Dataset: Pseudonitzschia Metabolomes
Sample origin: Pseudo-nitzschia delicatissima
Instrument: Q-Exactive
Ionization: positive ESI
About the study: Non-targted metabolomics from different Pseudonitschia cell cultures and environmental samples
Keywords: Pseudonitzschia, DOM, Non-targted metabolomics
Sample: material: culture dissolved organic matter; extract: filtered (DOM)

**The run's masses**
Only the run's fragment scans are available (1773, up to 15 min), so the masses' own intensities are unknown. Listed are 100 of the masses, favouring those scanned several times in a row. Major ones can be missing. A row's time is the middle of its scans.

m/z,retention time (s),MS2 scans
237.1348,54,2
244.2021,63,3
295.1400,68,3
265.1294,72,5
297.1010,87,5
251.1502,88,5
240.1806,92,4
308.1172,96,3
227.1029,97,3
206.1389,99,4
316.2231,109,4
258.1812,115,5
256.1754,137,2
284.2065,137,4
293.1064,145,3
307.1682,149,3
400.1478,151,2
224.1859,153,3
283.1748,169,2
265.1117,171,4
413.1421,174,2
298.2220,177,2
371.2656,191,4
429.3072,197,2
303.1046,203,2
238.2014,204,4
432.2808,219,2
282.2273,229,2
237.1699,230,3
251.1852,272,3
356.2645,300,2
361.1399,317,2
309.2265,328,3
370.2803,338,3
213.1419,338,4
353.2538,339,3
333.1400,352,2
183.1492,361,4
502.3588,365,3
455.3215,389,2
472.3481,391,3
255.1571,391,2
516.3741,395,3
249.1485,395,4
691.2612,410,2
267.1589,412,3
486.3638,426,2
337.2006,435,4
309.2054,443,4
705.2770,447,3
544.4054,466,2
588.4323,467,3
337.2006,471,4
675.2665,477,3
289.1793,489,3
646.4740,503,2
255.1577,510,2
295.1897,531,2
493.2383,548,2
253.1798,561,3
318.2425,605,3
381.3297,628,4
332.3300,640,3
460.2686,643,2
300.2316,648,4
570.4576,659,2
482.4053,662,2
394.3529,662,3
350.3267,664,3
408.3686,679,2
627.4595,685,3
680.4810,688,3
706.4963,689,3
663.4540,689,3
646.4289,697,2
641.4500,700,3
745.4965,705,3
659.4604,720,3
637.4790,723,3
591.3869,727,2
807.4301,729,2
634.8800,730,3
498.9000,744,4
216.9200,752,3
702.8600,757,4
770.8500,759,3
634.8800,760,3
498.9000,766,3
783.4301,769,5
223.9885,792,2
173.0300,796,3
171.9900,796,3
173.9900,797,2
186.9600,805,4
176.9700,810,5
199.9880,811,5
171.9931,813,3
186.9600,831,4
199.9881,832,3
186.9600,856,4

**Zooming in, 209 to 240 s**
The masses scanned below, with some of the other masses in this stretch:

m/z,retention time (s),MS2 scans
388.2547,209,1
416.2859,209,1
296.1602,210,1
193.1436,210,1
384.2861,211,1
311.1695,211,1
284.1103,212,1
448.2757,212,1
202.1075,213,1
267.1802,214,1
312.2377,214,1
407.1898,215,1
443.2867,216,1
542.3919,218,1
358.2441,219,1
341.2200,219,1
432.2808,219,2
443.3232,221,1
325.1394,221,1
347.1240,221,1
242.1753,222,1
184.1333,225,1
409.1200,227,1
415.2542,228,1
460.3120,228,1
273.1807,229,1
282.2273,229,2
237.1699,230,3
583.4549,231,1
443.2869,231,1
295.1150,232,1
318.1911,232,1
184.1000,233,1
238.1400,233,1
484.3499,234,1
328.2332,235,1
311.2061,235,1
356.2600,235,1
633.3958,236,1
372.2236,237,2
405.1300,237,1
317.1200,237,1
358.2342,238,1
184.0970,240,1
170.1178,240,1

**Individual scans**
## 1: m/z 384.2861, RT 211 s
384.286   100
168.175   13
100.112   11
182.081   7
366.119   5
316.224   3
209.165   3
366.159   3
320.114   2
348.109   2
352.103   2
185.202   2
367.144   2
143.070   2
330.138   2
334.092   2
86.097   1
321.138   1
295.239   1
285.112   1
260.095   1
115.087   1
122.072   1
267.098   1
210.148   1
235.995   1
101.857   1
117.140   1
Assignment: Best ion formula, uncertain: C20H38N3O4+.
Peak formulas, by exact mass:
  86.097: C5H12N+
  100.112: C6H14N+
  115.087: C5H11N2O+
  122.072: C6H8N3+
  143.070: C7H11O3+
  168.175: C11H22N+
  182.081: C9H12NO3+
  185.202: C11H25N2+ (loss of C9H13NO4)
  209.165: C12H21N2O+ (loss of C8H17NO3)
  210.148: C12H20NO2+ (loss of C8H18N2O2)
  295.239: C17H31N2O2+ (loss of C3H7NO2)
  316.224: C15H30N3O4+ (loss of C5H8)
  384.286: C20H38N3O4+ precursor

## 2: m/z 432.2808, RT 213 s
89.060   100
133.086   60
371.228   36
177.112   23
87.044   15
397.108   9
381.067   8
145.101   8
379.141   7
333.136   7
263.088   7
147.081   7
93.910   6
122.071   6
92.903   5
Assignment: Likely Nonaethylene glycol, OCCOCCOCCOCCOCCOCCOCCOCCOCCO (C18H38O10, [M+NH4]+).
Peak formulas, by exact mass:
  87.044: C4H7O2+
  89.060: C4H9O2+ (*CCOCCO)
  133.086: C6H13O3+ (*CCOCCOCCO)
  145.101: C11H13+
  147.081: C10H11O+
  177.112: C8H17O4+ (*CCOCCOCCOCCO)
  371.228: C16H35O9+ (*OCCOCCOCCOCCOCCOCCOCCOCCO)
Candidates for C18H38O10 [M+NH4]+, with the chance of each:
  Nonaethylene glycol, OCCOCCOCCOCCOCCOCCOCCOCCOCCO: 0.83
  something else: 0.17

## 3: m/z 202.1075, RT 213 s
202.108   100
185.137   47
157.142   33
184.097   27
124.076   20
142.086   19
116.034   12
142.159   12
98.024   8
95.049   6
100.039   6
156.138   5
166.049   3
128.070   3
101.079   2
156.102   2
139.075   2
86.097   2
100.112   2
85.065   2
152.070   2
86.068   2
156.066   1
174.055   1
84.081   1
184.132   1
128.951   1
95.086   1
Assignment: Composition C9H16NO4+; not identified further.

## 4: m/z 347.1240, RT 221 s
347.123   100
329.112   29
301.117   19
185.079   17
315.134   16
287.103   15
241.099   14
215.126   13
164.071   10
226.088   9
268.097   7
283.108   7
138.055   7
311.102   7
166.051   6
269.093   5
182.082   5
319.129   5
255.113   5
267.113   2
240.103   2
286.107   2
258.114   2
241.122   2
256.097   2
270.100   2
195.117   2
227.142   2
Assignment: Likely formula C17H18N2O6 ([M+H]+, ion C17H19N2O6+).

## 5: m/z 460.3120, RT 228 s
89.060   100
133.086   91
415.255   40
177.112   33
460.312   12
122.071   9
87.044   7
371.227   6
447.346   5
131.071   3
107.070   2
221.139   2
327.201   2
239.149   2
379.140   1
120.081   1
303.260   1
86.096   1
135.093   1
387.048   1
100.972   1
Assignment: Tentatively PEG-10EO, CCOCCOCCOCCOCCOCCOCCOCCOCCOCCO (C20H42O10, [M+NH4]+).
Peak formulas, by exact mass:
  87.044: C4H7O2+
  89.060: C4H9O2+
  133.086: C6H13O3+
  177.112: C8H17O4+
  371.227: C16H35O9+ (loss of C4H11NO)
  415.255: C18H39O10+ (loss of C2H7N)
  460.312: C20H46NO10+ precursor
Candidates for C20H42O10 [M+NH4]+, with the chance of each:
  PEG-10EO, CCOCCOCCOCCOCCOCCOCCOCCOCCOCCO: 0.54
  something else: 0.46

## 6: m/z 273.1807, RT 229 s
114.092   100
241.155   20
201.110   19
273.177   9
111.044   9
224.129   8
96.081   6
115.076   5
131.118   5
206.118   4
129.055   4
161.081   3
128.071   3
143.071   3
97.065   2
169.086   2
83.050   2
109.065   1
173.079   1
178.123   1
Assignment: Likely formula C13H24N2O4 ([M+H]+, ion C13H25N2O4+). Class: Fatty Acyls.
Peak formulas, by exact mass:
  96.081: C6H10N+ (loss of C7H15NO4)
  111.044: C6H7O2+ (loss of C7H18N2O2)
  114.092: C6H12NO+ (loss of C7H13NO3)
  115.076: C6H11O2+ (loss of C7H14N2O2)
  129.055: C6H9O3+ (loss of C7H16N2O)
  131.118: C6H15N2O+ (loss of C7H10O3)
  206.118: C12H16NO2+
  224.129: C12H18NO3+
  241.155: C12H21N2O3+ (loss of CH4O)
Candidates for C13H24N2O4 [M+H]+, with the chance of each:
  NC(=O)CCCCCNC(=O)CCCCCC(=O)O (in silico): 0.07
  COC(=O)CCCCC(=O)NCCCCCC(N)=O (in silico): 0.05
  something else: 0.88

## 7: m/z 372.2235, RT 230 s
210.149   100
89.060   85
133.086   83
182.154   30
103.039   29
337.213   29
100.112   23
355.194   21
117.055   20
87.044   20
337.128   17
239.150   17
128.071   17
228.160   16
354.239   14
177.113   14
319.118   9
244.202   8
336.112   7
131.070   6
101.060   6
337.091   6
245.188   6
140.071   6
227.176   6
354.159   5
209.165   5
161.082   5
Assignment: Best ion formula, uncertain: C15H34NO9+.
Peak formulas, by exact mass:
  87.044: C4H7O2+
  89.060: C4H9O2+
  101.060: C5H9O2+
  103.039: C4H7O3+
  117.055: C5H9O3+
  131.070: C6H11O3+
  133.086: C6H13O3+
  177.113: C8H17O4+ (loss of C7H17NO5)
  182.154: C11H20NO+
  210.149: C12H20NO2+
  228.160: C12H22NO3+
  239.150: C10H23O6+ (loss of C5H11NO3)

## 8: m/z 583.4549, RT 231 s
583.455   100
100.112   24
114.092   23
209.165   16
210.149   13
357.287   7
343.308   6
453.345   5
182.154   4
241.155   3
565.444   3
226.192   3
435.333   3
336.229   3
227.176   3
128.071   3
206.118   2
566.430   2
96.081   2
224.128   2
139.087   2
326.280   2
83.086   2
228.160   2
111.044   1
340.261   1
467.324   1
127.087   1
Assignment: Likely formula C30H58N6O5 ([M+H]+, ion C30H59N6O5+). Class: Carboxylic acids and derivatives.
Peak formulas, by exact mass:
  83.086: C6H11+
  96.081: C6H10N+
  100.112: C6H14N+
  111.044: C6H7O2+
  114.092: C6H12NO+
  128.071: C6H10NO2+
  139.087: C7H11N2O+
  182.154: C11H20NO+
  206.118: C12H16NO2+
  209.165: C12H21N2O+
  210.149: C12H20NO2+
  224.128: C12H18NO3+
  226.192: C12H24N3O+
  227.176: C12H23N2O2+
  228.160: C12H22NO3+
  241.155: C12H21N2O3+
  326.280: C18H36N3O2+
  336.229: C18H30N3O3+
  340.261: C18H34N3O3+
  357.287: C18H37N4O3+
  435.333: C24H43N4O3+ (loss of C6H16N2O2)
  453.345: C24H45N4O4+ (loss of C6H14N2O)
  467.324: C24H43N4O5+ (loss of C6H16N2)
  565.444: C30H57N6O4+ (loss of H2O)
  566.430: C30H56N5O5+ (loss of NH3)
  583.455: C30H59N6O5+ precursor

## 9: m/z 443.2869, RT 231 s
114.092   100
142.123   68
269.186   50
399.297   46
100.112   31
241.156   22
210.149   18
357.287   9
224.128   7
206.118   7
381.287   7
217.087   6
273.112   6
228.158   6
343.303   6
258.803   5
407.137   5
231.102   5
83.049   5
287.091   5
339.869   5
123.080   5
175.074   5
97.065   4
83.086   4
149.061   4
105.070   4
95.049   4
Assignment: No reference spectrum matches. Formula candidates: C21H39N4O6+ 0.11. Neutral losses: CO2 to 399.297. Fragments with one fitting formula: 142.123 C8H16NO+, 114.092 C6H12NO+, 100.112 C6H14N+.

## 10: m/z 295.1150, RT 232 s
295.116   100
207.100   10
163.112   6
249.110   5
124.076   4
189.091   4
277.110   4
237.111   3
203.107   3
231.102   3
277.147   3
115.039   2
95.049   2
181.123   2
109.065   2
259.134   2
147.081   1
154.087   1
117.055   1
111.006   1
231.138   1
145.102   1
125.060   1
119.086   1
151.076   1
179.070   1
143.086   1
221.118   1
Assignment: Composition C13H20NaO6+; not identified further.
Peak formulas, by exact mass:
  95.049: C6H7O+
  109.065: C7H9O+ (loss of C6H11NaO5)
  111.006: C3H4NaO3+ (loss of C10H16O3)
  115.039: C5H7O3+ (loss of C8H13NaO3)
  117.055: C5H9O3+ (loss of C8H11NaO3)
  119.086: C9H11+ (loss of C4H9NaO6)
  125.060: C7H9O2+ (loss of C6H11NaO4)
  143.086: C11H11+
  145.102: C11H13+
  147.081: C10H11O+
  151.076: C9H11O2+ (loss of C4H9NaO4)
  163.112: C11H15O+ (loss of C2H5NaO5)
  179.070: C10H11O3+
  181.123: C11H17O2+ (loss of C2H3NaO4)
  189.091: C12H13O2+
  203.107: C13H15O2+
  207.100: C10H16NaO3+ (loss of C3H4O3)
  221.118: C13H17O3+
  237.111: C11H18NaO4+ (loss of C2H2O2)
  249.110: C12H18NaO4+ (loss of CH2O2)
  295.116: C13H20NaO6+ precursor

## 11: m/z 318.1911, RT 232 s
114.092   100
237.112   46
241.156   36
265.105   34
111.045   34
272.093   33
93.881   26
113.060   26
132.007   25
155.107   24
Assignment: Composition C15H28NO6+; not identified further. A better scan would help confirm this.
Peak formulas, by exact mass:
  111.045: C6H7O2+
  113.060: C6H9O2+
  155.107: C9H15O2+ (loss of C6H13NO4)
  237.112: C13H17O4+

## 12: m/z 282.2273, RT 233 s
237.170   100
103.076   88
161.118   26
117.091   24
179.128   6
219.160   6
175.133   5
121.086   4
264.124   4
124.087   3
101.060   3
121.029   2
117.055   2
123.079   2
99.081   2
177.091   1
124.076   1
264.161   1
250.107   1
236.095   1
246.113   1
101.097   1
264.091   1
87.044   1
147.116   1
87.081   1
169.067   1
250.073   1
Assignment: Likely formula C13H28O5 ([M+NH4]+, ion C13H32NO5+).
Peak formulas, by exact mass:
  103.076: C5H11O2+
  117.091: C6H13O2+
  121.086: C5H13O3+ (loss of C8H19NO2)
  179.128: C8H19O4+ (loss of C5H13NO)
  219.160: C11H23O4+
  237.170: C11H25O5+ (loss of C2H7N)

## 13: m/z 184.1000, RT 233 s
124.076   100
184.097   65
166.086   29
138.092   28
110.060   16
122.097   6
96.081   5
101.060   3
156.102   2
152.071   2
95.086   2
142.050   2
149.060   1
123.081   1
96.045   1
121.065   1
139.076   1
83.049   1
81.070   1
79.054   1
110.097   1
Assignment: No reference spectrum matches. No confident formula.

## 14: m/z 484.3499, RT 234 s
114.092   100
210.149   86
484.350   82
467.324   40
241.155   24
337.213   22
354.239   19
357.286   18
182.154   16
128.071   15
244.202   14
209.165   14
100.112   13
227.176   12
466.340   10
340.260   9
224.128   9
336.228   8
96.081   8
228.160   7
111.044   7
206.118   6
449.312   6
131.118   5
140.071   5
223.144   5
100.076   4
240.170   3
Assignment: Likely formula C24H45N5O5 ([M+H]+, ion C24H46N5O5+).
Peak formulas, by exact mass:
  96.081: C6H10N+
  100.076: C5H10NO+
  100.112: C6H14N+
  111.044: C6H7O2+
  114.092: C6H12NO+
  128.071: C6H10NO2+
  131.118: C6H15N2O+
  140.071: C7H10NO2+
  182.154: C11H20NO+
  206.118: C12H16NO2+
  209.165: C12H21N2O+
  210.149: C12H20NO2+
  223.144: C12H19N2O2+
  224.128: C12H18NO3+
  227.176: C12H23N2O2+
  228.160: C12H22NO3+
  241.155: C12H21N2O3+
  244.202: C12H26N3O2+
  336.228: C18H30N3O3+ (loss of C6H16N2O2)
  337.213: C18H29N2O4+ (loss of C6H17N3O)
  340.260: C18H34N3O3+ (loss of C6H12N2O2)
  354.239: C18H32N3O4+ (loss of C6H14N2O)
  357.286: C18H37N4O3+ (loss of C6H9NO2)
  449.312: C24H41N4O4+ (loss of H2O + NH3)
  466.340: C24H44N5O4+ (loss of H2O)
  467.324: C24H43N4O5+ (loss of NH3)
  484.350: C24H46N5O5+ precursor

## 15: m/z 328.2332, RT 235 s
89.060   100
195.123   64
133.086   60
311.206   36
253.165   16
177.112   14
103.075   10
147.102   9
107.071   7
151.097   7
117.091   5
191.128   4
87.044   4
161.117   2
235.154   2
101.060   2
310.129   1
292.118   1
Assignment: Likely formula C14H30O7 ([M+NH4]+, ion C14H34NO7+).
Peak formulas, by exact mass:
  89.060: C4H9O2+
  103.075: C5H11O2+
  107.071: C4H11O3+
  117.091: C6H13O2+
  133.086: C6H13O3+
  147.102: C7H15O3+
  151.097: C6H15O4+ (loss of C8H19NO3)
  177.112: C8H17O4+
  195.123: C8H19O5+ (loss of C6H15NO2)
  253.165: C11H25O6+ (loss of C3H9NO)
  311.206: C14H31O7+ (loss of NH3)
Candidates for C14H30O7 [M+NH4]+, with the chance of each:
  OCCCOCCOCCOCCOCCOCCCO: 0.10
  OCCCOCCCOCCOCCOCCOCCO (in silico): 0.05
  CC(O)COC(C)COCCOCCOCCOCCO (in silico): 0.04
  something else: 0.81

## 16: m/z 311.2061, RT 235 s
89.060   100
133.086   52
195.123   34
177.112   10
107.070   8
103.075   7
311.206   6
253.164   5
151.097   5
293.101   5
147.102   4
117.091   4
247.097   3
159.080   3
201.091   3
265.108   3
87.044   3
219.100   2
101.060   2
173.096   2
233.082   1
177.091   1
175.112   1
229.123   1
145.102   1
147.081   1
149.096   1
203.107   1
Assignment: Comes out with scan 15, and the two masses fit one molecule, C14H30O7, as [M+NH4]+ there and [M+H]+ here. So this ion is probably C14H31O7+.
Peak formulas, by exact mass:
  89.060: C4H9O2+
  103.075: C5H11O2+
  107.070: C4H11O3+
  133.086: C6H13O3+ (loss of C8H18O4)
  147.102: C7H15O3+ (loss of C7H16O4)
  151.097: C6H15O4+ (loss of C8H16O3)
  177.112: C8H17O4+ (loss of C6H14O3)
  195.123: C8H19O5+ (loss of C6H12O2)
  253.164: C11H25O6+ (loss of C3H6O)
  311.206: C14H31O7+ precursor

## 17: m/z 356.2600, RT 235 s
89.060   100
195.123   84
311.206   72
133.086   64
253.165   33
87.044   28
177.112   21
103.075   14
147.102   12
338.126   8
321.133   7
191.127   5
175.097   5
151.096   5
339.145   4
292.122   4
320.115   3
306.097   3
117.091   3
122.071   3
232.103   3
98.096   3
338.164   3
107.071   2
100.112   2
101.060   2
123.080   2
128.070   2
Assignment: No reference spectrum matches. No confident formula. Fragments with one fitting formula: 147.102 C7H15O3+, 133.086 C6H13O3+, 103.075 C5H11O2+, 89.060 C4H9O2+, 87.044 C4H7O2+. Possible markers: 133.086 (polyethylene glycol unit), 89.060 (polyethylene glycol unit).

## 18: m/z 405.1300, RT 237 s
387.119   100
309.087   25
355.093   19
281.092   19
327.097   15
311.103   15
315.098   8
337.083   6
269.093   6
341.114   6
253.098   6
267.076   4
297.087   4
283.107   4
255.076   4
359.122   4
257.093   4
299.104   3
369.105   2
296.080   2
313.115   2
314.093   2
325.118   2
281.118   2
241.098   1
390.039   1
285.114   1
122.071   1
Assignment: Best ion formula, uncertain: C19H21N2O8+.
Peak formulas, by exact mass:
  253.098: C15H13N2O2+ (loss of C4H8O6)
  255.076: C14H11N2O3+ (loss of C5H10O5)
  257.093: C14H13N2O3+ (loss of C5H8O5)
  269.093: C15H13N2O3+ (loss of C4H8O5)
  281.092: C16H13N2O3+ (loss of C3H8O5)
  283.107: C16H15N2O3+ (loss of C3H6O5)
  297.087: C16H13N2O4+ (loss of C3H8O4)
  309.087: C17H13N2O4+
  311.103: C17H15N2O4+ (loss of C2H6O4)
  315.098: C16H15N2O5+ (loss of C3H6O3)
  327.097: C17H15N2O5+ (loss of C2H6O3)
  337.083: C18H13N2O5+
  341.114: C18H17N2O5+ (loss of CH2O2 + H2O)
  355.093: C18H15N2O6+
  387.119: C19H19N2O7+ (loss of H2O)
Candidates for C19H20N2O8 [M+H]+, with the chance of each:
  O=CNCC(O)c1ccc(O)c(-c2cc(C(O)C(NC=O)C(=O)O)ccc2O)c1: 0.44
  something else: 0.56

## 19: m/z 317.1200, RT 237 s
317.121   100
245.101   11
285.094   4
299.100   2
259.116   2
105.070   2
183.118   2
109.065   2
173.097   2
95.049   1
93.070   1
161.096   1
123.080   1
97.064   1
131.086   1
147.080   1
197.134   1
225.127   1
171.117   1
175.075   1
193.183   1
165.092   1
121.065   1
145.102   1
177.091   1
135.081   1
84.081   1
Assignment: Best ion formula, uncertain: C12H22NaO8+. A better scan would help confirm this.
Peak formulas, by exact mass:
  93.070: C7H9+
  95.049: C6H7O+
  97.064: C6H9O+
  105.070: C8H9+
  109.065: C7H9O+
  121.065: C8H9O+
  123.080: C8H11O+
  131.086: C10H11+
  135.081: C9H11O+
  147.080: C10H11O+
  161.096: C11H13O+
  173.097: C12H13O+
  175.075: C11H11O2+
  177.091: C11H13O2+
  245.101: C9H18NaO6+ (loss of C3H4O2)
  259.116: C10H20NaO6+ (loss of C2H2O2)
  285.094: C11H18NaO7+ (loss of CH4O)
  317.121: C12H22NaO8+ precursor

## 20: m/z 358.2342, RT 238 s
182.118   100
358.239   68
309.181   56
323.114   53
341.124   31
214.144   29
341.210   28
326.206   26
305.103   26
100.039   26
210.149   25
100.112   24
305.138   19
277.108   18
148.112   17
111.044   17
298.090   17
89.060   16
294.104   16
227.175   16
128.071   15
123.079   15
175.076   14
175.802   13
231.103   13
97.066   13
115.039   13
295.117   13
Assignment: Likely formula C17H31N3O5 ([M+H]+, ion C17H32N3O5+). A better scan would help confirm this.
Peak formulas, by exact mass:
  100.039: C4H6NO2+
  100.112: C6H14N+
  111.044: C6H7O2+
  115.039: C5H7O3+
  123.079: C6H9N3+•
  128.071: C6H10NO2+
  148.112: C10H14N+
  175.076: C11H11O2+
  182.118: C10H16NO2+ (loss of C7H16N2O3)
  210.149: C12H20NO2+ (loss of C5H12N2O3)
  214.144: C11H20NO3+ (loss of C6H12N2O2)
  227.175: C12H23N2O2+ (loss of C5H9NO3)
  309.181: C16H25N2O4+

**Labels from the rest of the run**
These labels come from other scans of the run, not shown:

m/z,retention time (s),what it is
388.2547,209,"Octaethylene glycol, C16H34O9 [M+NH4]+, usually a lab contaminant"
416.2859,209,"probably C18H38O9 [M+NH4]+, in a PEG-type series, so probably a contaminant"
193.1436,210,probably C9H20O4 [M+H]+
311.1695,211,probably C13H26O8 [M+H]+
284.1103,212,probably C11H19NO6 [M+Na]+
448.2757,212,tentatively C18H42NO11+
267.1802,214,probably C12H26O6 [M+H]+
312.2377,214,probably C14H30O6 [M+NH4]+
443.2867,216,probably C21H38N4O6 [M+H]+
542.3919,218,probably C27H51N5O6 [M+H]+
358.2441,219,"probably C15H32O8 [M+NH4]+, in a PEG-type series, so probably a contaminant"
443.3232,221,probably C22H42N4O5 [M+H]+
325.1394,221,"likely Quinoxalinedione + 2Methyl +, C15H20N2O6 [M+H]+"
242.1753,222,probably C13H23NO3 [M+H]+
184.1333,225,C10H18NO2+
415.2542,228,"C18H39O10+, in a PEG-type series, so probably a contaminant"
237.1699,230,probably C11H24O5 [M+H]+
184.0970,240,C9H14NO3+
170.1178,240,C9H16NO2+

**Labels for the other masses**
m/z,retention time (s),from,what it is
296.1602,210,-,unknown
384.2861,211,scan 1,tentatively C20H38N3O4+
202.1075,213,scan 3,probably C9H16NO4+
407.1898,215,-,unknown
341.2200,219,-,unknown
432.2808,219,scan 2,"likely Nonaethylene glycol, C18H38O10 [M+NH4]+, usually a lab contaminant"
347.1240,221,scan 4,probably C17H18N2O6 [M+H]+
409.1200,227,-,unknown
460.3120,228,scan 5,"tentatively PEG-10EO, C20H42O10 [M+NH4]+, usually a lab contaminant"
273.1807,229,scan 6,probably C13H24N2O4 [M+H]+
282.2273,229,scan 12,probably C13H28O5 [M+NH4]+
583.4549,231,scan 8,probably C30H58N6O5 [M+H]+
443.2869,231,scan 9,unknown
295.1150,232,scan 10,C13H20NaO6+
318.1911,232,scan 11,probably C15H28NO6+
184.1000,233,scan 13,unknown
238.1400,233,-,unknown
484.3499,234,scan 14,probably C24H45N5O5 [M+H]+
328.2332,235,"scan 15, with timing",probably [M+NH4]+ of the molecule that gives 311.2061 (C14H30O7)
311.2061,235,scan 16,probably C14H30O7 [M+H]+
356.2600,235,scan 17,unknown
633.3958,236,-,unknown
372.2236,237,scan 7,tentatively C15H34NO9+
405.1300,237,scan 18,tentatively C19H21N2O8+
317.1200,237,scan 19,tentatively C12H22NaO8+
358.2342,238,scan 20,probably C17H31N3O5 [M+H]+

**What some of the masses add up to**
- At 235 s, 2 masses probably come from one molecule, C14H30O7: 311.2061 [M+H]+ and 328.2332 [M+NH4]+.